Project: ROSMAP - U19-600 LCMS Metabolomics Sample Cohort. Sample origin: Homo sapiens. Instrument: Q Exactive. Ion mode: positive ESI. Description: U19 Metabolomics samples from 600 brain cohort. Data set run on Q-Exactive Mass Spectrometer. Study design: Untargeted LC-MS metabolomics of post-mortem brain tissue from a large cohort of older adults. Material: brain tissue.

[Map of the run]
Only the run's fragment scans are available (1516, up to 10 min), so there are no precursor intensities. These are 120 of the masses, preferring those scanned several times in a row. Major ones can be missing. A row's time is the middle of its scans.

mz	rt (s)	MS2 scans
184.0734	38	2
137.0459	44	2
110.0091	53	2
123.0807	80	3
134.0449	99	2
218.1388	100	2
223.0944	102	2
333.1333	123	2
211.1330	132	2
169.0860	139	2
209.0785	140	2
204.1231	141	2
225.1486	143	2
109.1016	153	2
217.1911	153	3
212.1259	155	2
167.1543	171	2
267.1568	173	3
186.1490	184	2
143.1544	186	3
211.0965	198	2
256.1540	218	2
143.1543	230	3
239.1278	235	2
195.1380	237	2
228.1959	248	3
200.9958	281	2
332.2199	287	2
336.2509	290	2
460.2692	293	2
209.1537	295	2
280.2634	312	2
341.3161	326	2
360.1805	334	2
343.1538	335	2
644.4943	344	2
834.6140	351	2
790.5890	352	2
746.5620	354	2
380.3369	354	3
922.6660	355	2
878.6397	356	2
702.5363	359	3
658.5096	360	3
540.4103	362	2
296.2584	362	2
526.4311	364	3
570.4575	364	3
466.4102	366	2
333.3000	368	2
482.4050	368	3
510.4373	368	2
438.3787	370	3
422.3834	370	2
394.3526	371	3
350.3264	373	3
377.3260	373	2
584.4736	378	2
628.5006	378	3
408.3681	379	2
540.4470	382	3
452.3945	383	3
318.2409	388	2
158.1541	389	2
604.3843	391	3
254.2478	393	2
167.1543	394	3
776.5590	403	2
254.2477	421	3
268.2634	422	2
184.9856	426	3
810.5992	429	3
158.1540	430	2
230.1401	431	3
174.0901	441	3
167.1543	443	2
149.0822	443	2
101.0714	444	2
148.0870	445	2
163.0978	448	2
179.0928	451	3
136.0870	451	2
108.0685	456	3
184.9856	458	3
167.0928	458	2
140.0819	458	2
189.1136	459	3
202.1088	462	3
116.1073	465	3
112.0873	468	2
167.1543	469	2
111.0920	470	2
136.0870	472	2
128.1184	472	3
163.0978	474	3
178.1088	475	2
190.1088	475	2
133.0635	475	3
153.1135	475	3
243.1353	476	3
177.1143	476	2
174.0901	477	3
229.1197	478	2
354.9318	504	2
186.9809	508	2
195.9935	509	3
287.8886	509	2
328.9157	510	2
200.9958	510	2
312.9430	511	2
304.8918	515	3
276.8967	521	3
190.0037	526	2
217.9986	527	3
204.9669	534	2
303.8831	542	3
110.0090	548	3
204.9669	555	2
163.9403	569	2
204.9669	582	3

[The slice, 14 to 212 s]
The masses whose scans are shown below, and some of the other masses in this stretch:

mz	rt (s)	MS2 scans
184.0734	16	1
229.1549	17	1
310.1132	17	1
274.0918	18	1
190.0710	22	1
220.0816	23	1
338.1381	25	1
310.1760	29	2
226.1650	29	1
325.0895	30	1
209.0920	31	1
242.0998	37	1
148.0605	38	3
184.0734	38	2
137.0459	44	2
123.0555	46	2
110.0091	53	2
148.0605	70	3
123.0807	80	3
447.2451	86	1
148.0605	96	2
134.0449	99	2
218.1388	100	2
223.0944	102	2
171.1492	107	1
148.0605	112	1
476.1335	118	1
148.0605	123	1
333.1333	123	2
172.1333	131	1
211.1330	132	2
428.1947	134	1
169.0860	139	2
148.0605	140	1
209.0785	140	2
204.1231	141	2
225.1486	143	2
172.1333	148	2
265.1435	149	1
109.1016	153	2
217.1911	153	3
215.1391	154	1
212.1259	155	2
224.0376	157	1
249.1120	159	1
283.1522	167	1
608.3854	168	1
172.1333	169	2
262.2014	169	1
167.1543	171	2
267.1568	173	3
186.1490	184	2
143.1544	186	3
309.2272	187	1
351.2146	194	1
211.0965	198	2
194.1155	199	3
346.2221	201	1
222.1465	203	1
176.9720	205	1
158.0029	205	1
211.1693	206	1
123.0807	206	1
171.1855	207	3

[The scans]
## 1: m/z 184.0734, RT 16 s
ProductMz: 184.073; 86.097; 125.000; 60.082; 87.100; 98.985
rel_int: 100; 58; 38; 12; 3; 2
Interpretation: Composition C5H15NO4P+; not identified further. Confidence 1.00.
Annotated peaks: m/z 60.082 C3H10N+; m/z 86.097 C5H12N+ (H3PO4 lost); m/z 125.000 C2H6O4P+ (C3H9N lost); m/z 184.073 C5H15NO4P+ (precursor)

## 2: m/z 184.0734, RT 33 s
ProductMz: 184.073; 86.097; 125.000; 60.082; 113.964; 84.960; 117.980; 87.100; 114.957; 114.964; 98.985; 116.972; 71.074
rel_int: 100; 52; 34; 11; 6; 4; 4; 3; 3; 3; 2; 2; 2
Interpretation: Phosphocholine, C5H14NO4P, [M+H]+, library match (level 2). SMILES P(=O)([O-])(O)OCC[N+](C)(C)C.
Annotated peaks: m/z 60.082 C3H10N+ protonated trimethylamine; m/z 86.097 C5H12N+ (H3PO4 lost); m/z 98.985 H4O4P+ (C5H11N lost); m/z 125.000 C2H6O4P+ (C3H9N lost); m/z 184.073 C5H15NO4P+ (precursor)

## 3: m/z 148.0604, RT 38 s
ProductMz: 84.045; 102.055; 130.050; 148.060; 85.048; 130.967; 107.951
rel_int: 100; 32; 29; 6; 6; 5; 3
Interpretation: Putatively glutamic acid (C5H9NO4, [M+H]+): NC(CCC(=O)O)C(=O)O.
Annotated peaks: m/z 84.045 C4H6NO+ (CH2O2 + H2O lost); m/z 102.055 C4H8NO2+ (CH2O2 lost); m/z 130.050 C5H8NO3+ (H2O lost); m/z 148.060 C5H10NO4+ (precursor)

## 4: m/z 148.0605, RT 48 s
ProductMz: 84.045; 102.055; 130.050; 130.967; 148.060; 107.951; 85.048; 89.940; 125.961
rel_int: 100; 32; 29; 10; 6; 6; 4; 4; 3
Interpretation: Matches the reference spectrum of glutamic acid. Formula C5H9NO4, ion [M+H]+, structure NC(CCC(=O)O)C(=O)O.
Annotated peaks: m/z 84.045 C4H6NO+ (CH2O2 + H2O lost); m/z 102.055 C4H8NO2+ (CH2O2 lost); m/z 130.050 C5H8NO3+ (H2O lost); m/z 148.060 C5H10NO4+ (precursor)

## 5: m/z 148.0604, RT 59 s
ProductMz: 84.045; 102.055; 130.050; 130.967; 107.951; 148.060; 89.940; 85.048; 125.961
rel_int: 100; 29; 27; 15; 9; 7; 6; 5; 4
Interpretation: glutamic acid, C5H9NO4, [M+H]+, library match (level 2). SMILES OC(=O)CCC(N)C(=O)O.
Annotated peaks: m/z 84.045 C4H6NO+ (CH2O2 + H2O lost); m/z 102.055 C4H8NO2+ (CH2O2 lost); m/z 130.050 C5H8NO3+ (H2O lost); m/z 148.060 C5H10NO4+ (precursor)

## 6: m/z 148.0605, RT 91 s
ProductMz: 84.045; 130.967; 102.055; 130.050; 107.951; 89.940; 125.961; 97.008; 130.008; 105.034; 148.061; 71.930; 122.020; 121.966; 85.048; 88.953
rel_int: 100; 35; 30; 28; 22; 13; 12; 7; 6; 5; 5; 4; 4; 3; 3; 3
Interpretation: Best structure, with high confidence: glutamic acid, NC(CCC(=O)O)C(=O)O (C5H9NO4, [M+H]+). Confidence 0.94. Class: Carboxylic acids and derivatives.
Possible structures for C5H9NO4 [M+H]+ (probability): 94% glutamic acid, NC(CCC(=O)O)C(=O)O; 6% none of these
Annotated peaks: m/z 84.045 C4H6NO+ (CH2O2 + H2O lost); m/z 102.055 C4H8NO2+ (CH2O2 lost); m/z 130.050 C5H8NO3+ (H2O lost); m/z 148.061 C5H10NO4+ (precursor)

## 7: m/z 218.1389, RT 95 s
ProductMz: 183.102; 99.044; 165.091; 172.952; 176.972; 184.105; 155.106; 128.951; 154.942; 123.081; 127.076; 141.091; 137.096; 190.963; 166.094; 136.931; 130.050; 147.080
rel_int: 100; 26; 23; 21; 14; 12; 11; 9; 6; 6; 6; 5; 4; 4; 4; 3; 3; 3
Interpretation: Likely formula C10H16O4 ([M+NH4]+, ion C10H20NO4+). Confidence 0.99.
Possible structures for C10H16O4 [M+NH4]+ (probability): 29% 6,9-dioxo-decanoic acid, CC(=O)CCC(=O)CCCCC(=O)O; 71% none of these
Annotated peaks: m/z 99.044 C5H7O2+; m/z 123.081 C8H11O+; m/z 127.076 C7H11O2+ (C3H9NO2 lost); m/z 141.091 C8H13O2+ (C2H7NO2 lost); m/z 155.106 C9H15O2+ (CH5NO2 lost); m/z 165.091 C10H13O2+ (2 H2O + NH3 lost); m/z 183.102 C10H15O3+ (H2O + NH3 lost)

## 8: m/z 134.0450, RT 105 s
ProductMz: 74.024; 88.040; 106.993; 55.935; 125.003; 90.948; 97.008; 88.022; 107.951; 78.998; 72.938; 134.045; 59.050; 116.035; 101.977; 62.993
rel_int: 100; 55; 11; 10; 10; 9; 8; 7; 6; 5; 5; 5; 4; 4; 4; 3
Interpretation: Best structure, with high confidence: Aspartic acid, NC(CC(=O)O)C(=O)O (C4H7NO4, [M+H]+). Confidence 0.95. Class: Carboxylic acids and derivatives.
Possible structures for C4H7NO4 [M+H]+ (probability): 95% Aspartic acid, NC(CC(=O)O)C(=O)O; 5% none of these
Annotated peaks: m/z 59.050 C3H7O+ (CHNO3 lost); m/z 74.024 C2H4NO2+ (C2H4O2 lost); m/z 88.040 C3H6NO2+ (CH2O2 lost); m/z 116.035 C4H6NO3+ (H2O lost); m/z 134.045 C4H8NO4+ (precursor)

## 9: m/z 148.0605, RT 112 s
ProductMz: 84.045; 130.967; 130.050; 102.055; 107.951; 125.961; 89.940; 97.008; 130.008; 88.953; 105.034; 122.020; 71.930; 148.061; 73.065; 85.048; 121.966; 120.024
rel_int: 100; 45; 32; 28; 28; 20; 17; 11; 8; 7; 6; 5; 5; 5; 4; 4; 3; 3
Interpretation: Best structure, with high confidence: glutamic acid, NC(CCC(=O)O)C(=O)O (C5H9NO4, [M+H]+). Confidence 0.94.
Possible structures for C5H9NO4 [M+H]+ (probability): 94% glutamic acid, NC(CCC(=O)O)C(=O)O; 6% none of these
Annotated peaks: m/z 84.045 C4H6NO+ (CH2O2 + H2O lost); m/z 102.055 C4H8NO2+ (CH2O2 lost); m/z 130.050 C5H8NO3+ (H2O lost); m/z 148.061 C5H10NO4+ (precursor)

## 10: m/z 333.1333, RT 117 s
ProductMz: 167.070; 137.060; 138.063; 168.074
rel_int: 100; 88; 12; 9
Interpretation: Composition C18H21O6+; not identified further. Confidence 1.00.
Annotated peaks: m/z 137.060 C8H9O2+; m/z 167.070 C9H11O3+

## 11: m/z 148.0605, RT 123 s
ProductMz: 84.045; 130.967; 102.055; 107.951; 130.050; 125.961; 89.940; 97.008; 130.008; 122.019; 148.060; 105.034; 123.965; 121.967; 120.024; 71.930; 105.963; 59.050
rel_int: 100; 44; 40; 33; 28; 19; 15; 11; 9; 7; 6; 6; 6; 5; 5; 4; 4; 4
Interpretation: Best structure, with high confidence: glutamic acid, NC(CCC(=O)O)C(=O)O (C5H9NO4, [M+H]+). Confidence 0.94.
Possible structures for C5H9NO4 [M+H]+ (probability): 94% glutamic acid, NC(CCC(=O)O)C(=O)O; 6% none of these
Annotated peaks: m/z 84.045 C4H6NO+ (CH2O2 + H2O lost); m/z 102.055 C4H8NO2+ (CH2O2 lost); m/z 130.050 C5H8NO3+ (H2O lost); m/z 148.060 C5H10NO4+ (precursor)

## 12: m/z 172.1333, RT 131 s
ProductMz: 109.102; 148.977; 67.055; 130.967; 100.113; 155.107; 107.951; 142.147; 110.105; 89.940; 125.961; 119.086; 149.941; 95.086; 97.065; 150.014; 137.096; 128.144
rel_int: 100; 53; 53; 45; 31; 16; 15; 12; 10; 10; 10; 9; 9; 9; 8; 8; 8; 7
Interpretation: Composition C9H18NO2+; not identified further. Confidence 0.99.
Annotated peaks: m/z 67.055 C5H7+; m/z 95.086 C7H11+ (C2H7NO2 lost); m/z 97.065 C6H9O+ (C3H9NO lost); m/z 109.102 C8H13+ (CH5NO2 lost); m/z 119.086 C9H11+ (2 H2O + NH3 lost); m/z 137.096 C9H13O+ (H2O + NH3 lost); m/z 155.107 C9H15O2+ (NH3 lost)

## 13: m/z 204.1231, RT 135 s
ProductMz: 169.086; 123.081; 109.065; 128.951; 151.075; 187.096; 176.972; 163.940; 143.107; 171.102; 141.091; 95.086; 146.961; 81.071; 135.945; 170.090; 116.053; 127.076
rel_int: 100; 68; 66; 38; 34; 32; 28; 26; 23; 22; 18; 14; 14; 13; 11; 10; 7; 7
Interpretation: Likely formula C9H14O4 ([M+NH4]+, ion C9H18NO4+). Confidence 0.95.
Annotated peaks: m/z 81.071 C6H9+; m/z 95.086 C7H11+; m/z 109.065 C7H9O+; m/z 123.081 C8H11O+; m/z 127.076 C7H11O2+ (C2H7NO2 lost); m/z 141.091 C8H13O2+ (CH5NO2 lost); m/z 143.107 C8H15O2+ (CH3NO2 lost); m/z 151.075 C9H11O2+ (2 H2O + NH3 lost); m/z 169.086 C9H13O3+ (H2O + NH3 lost); m/z 187.096 C9H15O4+ (NH3 lost)

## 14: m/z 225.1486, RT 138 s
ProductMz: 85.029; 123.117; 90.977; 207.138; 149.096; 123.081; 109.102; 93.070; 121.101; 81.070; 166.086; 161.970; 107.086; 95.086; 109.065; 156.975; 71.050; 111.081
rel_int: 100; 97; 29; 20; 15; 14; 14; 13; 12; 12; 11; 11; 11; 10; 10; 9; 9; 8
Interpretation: Composition C13H21O3+; not identified further. Confidence 1.00.
Annotated peaks: m/z 71.050 C4H7O+; m/z 81.070 C6H9+; m/z 85.029 C4H5O2+; m/z 93.070 C7H9+; m/z 95.086 C7H11+; m/z 107.086 C8H11+; m/z 109.065 C7H9O+; m/z 109.102 C8H13+; m/z 111.081 C7H11O+; m/z 121.101 C9H13+; m/z 123.081 C8H11O+; m/z 123.117 C9H15+; m/z 149.096 C10H13O+ (C3H8O2 lost); m/z 207.138 C13H19O2+ (H2O lost)

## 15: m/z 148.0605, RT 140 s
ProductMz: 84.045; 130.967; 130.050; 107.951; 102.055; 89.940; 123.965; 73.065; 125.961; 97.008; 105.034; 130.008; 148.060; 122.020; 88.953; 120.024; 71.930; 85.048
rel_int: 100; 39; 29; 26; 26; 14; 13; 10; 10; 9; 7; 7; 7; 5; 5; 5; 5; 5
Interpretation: Best structure, with high confidence: glutamic acid, NC(CCC(=O)O)C(=O)O (C5H9NO4, [M+H]+). Confidence 0.93. Class: Carboxylic acids and derivatives.
Possible structures for C5H9NO4 [M+H]+ (probability): 93% glutamic acid, NC(CCC(=O)O)C(=O)O; 7% none of these
Annotated peaks: m/z 73.065 C4H9O+ (CHNO3 lost); m/z 84.045 C4H6NO+ (CH2O2 + H2O lost); m/z 102.055 C4H8NO2+ (CH2O2 lost); m/z 130.050 C5H8NO3+ (H2O lost); m/z 148.060 C5H10NO4+ (precursor)

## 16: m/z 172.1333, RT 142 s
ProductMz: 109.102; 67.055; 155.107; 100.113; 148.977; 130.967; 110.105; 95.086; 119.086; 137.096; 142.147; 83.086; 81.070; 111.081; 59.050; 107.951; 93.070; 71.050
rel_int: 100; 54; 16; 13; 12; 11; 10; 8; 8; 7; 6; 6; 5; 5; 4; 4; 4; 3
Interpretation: Composition C9H18NO2+; not identified further. May be an in-source fragment. Confidence 1.00.
Annotated peaks: m/z 67.055 C5H7+; m/z 81.070 C6H9+ (C3H9NO2 lost); m/z 83.086 C6H11+ (C3H7NO2 lost); m/z 95.086 C7H11+ (C2H7NO2 lost); m/z 109.102 C8H13+ (CH5NO2 lost); m/z 111.081 C7H11O+ (C2H7NO lost); m/z 119.086 C9H11+ (2 H2O + NH3 lost); m/z 137.096 C9H13O+ (H2O + NH3 lost); m/z 155.107 C9H15O2+ (NH3 lost)

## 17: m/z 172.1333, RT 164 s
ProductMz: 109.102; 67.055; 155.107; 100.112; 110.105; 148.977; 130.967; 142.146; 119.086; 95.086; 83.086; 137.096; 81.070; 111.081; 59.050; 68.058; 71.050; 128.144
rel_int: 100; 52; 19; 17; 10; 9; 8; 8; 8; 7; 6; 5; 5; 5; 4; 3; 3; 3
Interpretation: Likely formula C9H14O2 ([M+NH4]+, ion C9H18NO2+). Confidence 0.91.
Annotated peaks: m/z 67.055 C5H7+; m/z 81.070 C6H9+ (C3H9NO2 lost); m/z 83.086 C6H11+ (C3H7NO2 lost); m/z 95.086 C7H11+ (C2H7NO2 lost); m/z 109.102 C8H13+ (CH5NO2 lost); m/z 111.081 C7H11O+ (C2H7NO lost); m/z 119.086 C9H11+ (2 H2O + NH3 lost); m/z 137.096 C9H13O+ (H2O + NH3 lost); m/z 155.107 C9H15O2+ (NH3 lost)

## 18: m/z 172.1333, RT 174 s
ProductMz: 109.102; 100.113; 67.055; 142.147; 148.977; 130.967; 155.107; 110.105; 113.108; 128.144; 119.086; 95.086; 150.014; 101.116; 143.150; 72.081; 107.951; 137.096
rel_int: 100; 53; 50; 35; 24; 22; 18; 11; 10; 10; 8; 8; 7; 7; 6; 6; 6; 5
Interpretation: Composition C9H18NO2+; not identified further. Confidence 1.00.
Annotated peaks: m/z 67.055 C5H7+; m/z 95.086 C7H11+ (C2H7NO2 lost); m/z 109.102 C8H13+ (CH5NO2 lost); m/z 119.086 C9H11+ (2 H2O + NH3 lost); m/z 137.096 C9H13O+ (H2O + NH3 lost); m/z 155.107 C9H15O2+ (NH3 lost)

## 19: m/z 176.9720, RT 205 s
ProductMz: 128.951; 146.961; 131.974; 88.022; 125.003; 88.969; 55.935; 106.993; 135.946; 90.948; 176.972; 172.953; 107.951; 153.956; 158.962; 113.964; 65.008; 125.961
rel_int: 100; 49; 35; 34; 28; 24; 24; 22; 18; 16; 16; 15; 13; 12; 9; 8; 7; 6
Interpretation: Likely inorganic or metal-containing ion. Confidence 0.80.

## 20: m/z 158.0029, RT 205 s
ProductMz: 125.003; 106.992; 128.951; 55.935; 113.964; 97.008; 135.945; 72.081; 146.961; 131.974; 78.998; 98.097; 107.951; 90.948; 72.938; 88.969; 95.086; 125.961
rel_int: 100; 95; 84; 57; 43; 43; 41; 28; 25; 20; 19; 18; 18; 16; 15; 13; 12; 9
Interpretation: Formula: undetermined. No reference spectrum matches.

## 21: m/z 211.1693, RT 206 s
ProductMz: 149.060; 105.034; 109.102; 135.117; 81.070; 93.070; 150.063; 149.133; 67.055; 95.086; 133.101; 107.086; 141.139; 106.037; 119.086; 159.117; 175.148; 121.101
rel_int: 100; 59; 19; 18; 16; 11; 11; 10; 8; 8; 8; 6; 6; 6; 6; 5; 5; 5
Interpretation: Likely formula C13H22O2 ([M+H]+, ion C13H23O2+).

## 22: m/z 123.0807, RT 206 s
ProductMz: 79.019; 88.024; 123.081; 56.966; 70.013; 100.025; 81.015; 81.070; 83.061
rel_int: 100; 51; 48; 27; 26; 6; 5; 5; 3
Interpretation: Likely formula C8H10O ([M+H]+, ion C8H11O+).

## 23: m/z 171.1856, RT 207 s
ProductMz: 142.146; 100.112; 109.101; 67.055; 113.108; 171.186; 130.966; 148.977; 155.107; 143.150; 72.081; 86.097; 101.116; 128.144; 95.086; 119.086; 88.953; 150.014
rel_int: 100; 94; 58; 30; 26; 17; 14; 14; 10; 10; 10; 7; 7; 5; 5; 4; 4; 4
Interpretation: Likely formula C10H22N2 ([M+H]+, ion C10H23N2+). Confidence 0.84.
Annotated peaks: m/z 67.055 C5H7+; m/z 72.081 C4H10N+ (C6H13N lost); m/z 86.097 C5H12N+ (C5H11N lost); m/z 100.112 C6H14N+ (C4H9N lost); m/z 113.108 C6H13N2+ (C4H10 lost); m/z 128.144 C8H18N+ (C2H5N lost); m/z 171.186 C10H23N2+ (precursor)

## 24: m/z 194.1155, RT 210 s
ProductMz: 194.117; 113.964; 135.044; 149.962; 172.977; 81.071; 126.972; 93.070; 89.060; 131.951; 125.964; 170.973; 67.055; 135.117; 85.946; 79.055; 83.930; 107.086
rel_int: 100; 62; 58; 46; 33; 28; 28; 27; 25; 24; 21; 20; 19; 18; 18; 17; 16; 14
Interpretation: Likely inorganic or metal-containing ion. A better scan would help confirm this. Confidence 0.78.

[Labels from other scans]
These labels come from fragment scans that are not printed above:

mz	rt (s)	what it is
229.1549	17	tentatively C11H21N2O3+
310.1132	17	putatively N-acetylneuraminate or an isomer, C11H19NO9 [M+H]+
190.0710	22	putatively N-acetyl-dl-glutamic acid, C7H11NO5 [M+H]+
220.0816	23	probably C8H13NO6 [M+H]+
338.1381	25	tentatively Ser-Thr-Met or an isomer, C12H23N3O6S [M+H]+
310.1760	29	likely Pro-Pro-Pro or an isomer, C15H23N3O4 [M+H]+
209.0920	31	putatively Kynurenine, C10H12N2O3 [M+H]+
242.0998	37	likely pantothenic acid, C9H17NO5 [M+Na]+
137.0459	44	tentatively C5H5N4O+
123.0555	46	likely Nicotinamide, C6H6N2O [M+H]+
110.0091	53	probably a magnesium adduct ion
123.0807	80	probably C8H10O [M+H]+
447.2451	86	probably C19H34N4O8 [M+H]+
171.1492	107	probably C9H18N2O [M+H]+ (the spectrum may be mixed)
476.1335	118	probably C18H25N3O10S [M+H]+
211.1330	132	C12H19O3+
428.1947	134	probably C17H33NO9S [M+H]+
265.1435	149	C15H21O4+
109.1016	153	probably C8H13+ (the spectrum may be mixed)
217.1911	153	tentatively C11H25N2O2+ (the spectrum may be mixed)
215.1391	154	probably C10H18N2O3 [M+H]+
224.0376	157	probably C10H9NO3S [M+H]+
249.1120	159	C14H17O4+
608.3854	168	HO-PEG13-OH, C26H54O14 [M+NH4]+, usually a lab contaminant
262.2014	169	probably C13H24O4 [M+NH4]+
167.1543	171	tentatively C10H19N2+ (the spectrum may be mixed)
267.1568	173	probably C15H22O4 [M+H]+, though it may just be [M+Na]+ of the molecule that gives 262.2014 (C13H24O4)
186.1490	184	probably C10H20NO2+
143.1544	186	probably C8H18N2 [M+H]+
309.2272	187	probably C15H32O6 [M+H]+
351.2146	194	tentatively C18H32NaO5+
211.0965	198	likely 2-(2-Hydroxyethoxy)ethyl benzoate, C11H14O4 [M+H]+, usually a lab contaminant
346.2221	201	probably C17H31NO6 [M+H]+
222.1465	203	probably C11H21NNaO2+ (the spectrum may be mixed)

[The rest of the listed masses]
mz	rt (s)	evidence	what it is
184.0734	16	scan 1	C5H15NO4P+
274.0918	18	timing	probably [M+H-2H2O]+ of the molecule that gives 310.1132 (putatively N-acetylneuraminate or an isomer)
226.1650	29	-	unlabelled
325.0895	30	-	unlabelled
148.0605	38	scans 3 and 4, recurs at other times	putatively glutamic acid, C5H9NO4 [M+H]+ (perhaps background, or a peak's tail)
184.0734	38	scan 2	putatively Phosphocholine, C5H14NO4P [M+H]+
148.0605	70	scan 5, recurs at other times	putatively glutamic acid, C5H9NO4 [M+H]+ (perhaps background, or a peak's tail)
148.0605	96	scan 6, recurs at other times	glutamic acid, C5H9NO4 [M+H]+ (perhaps background, or a peak's tail)
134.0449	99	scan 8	Aspartic acid, C4H7NO4 [M+H]+
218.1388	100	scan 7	probably C10H16O4 [M+NH4]+
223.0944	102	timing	probably [M+Na]+ of the molecule that gives 218.1388 (C10H16O4)
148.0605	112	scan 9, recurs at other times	glutamic acid, C5H9NO4 [M+H]+ (perhaps background, or a peak's tail)
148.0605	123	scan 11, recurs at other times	glutamic acid, C5H9NO4 [M+H]+ (perhaps background, or a peak's tail)
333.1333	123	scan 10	C18H21O6+
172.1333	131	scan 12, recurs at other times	C9H18NO2+ (perhaps background, or a peak's tail)
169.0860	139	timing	probably [M+H-H2O]+ of the molecule that gives 204.1231 (C9H14O4)
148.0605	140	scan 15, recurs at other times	glutamic acid, C5H9NO4 [M+H]+ (perhaps background, or a peak's tail)
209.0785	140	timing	probably [M+Na]+ of the molecule that gives 204.1231 (C9H14O4)
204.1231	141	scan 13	probably C9H14O4 [M+NH4]+
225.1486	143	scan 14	C13H21O3+
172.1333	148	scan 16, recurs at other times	C9H18NO2+ (perhaps background, or a peak's tail)
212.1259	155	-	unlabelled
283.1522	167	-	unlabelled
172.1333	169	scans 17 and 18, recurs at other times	probably C9H14O2 [M+NH4]+ (perhaps background, or a peak's tail)
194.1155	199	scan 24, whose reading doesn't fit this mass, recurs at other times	unlabelled (perhaps background, or a peak's tail)
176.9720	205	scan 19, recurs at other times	probably an inorganic or metal-containing ion (perhaps background, or a peak's tail)
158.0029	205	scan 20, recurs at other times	unlabelled (perhaps background, or a peak's tail)
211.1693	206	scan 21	probably C13H22O2 [M+H]+
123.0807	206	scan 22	probably C8H10O [M+H]+
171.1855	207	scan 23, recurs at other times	probably C10H22N2 [M+H]+ (perhaps background, or a peak's tail)

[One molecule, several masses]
- At 17 s, 2 masses probably come from one molecule, putatively N-acetylneuraminate or an isomer (C11H19NO9): 310.1132 [M+H]+ and 274.0918 [M+H-2H2O]+.
- At 100 s, 2 masses probably come from one molecule, C10H16O4: 218.1388 [M+NH4]+ and 223.0944 [M+Na]+.
- At 141 s, 3 masses probably come from one molecule, C9H14O4: 204.1231 [M+NH4]+, 209.0785 [M+Na]+ and 169.0860 [M+H-H2O]+.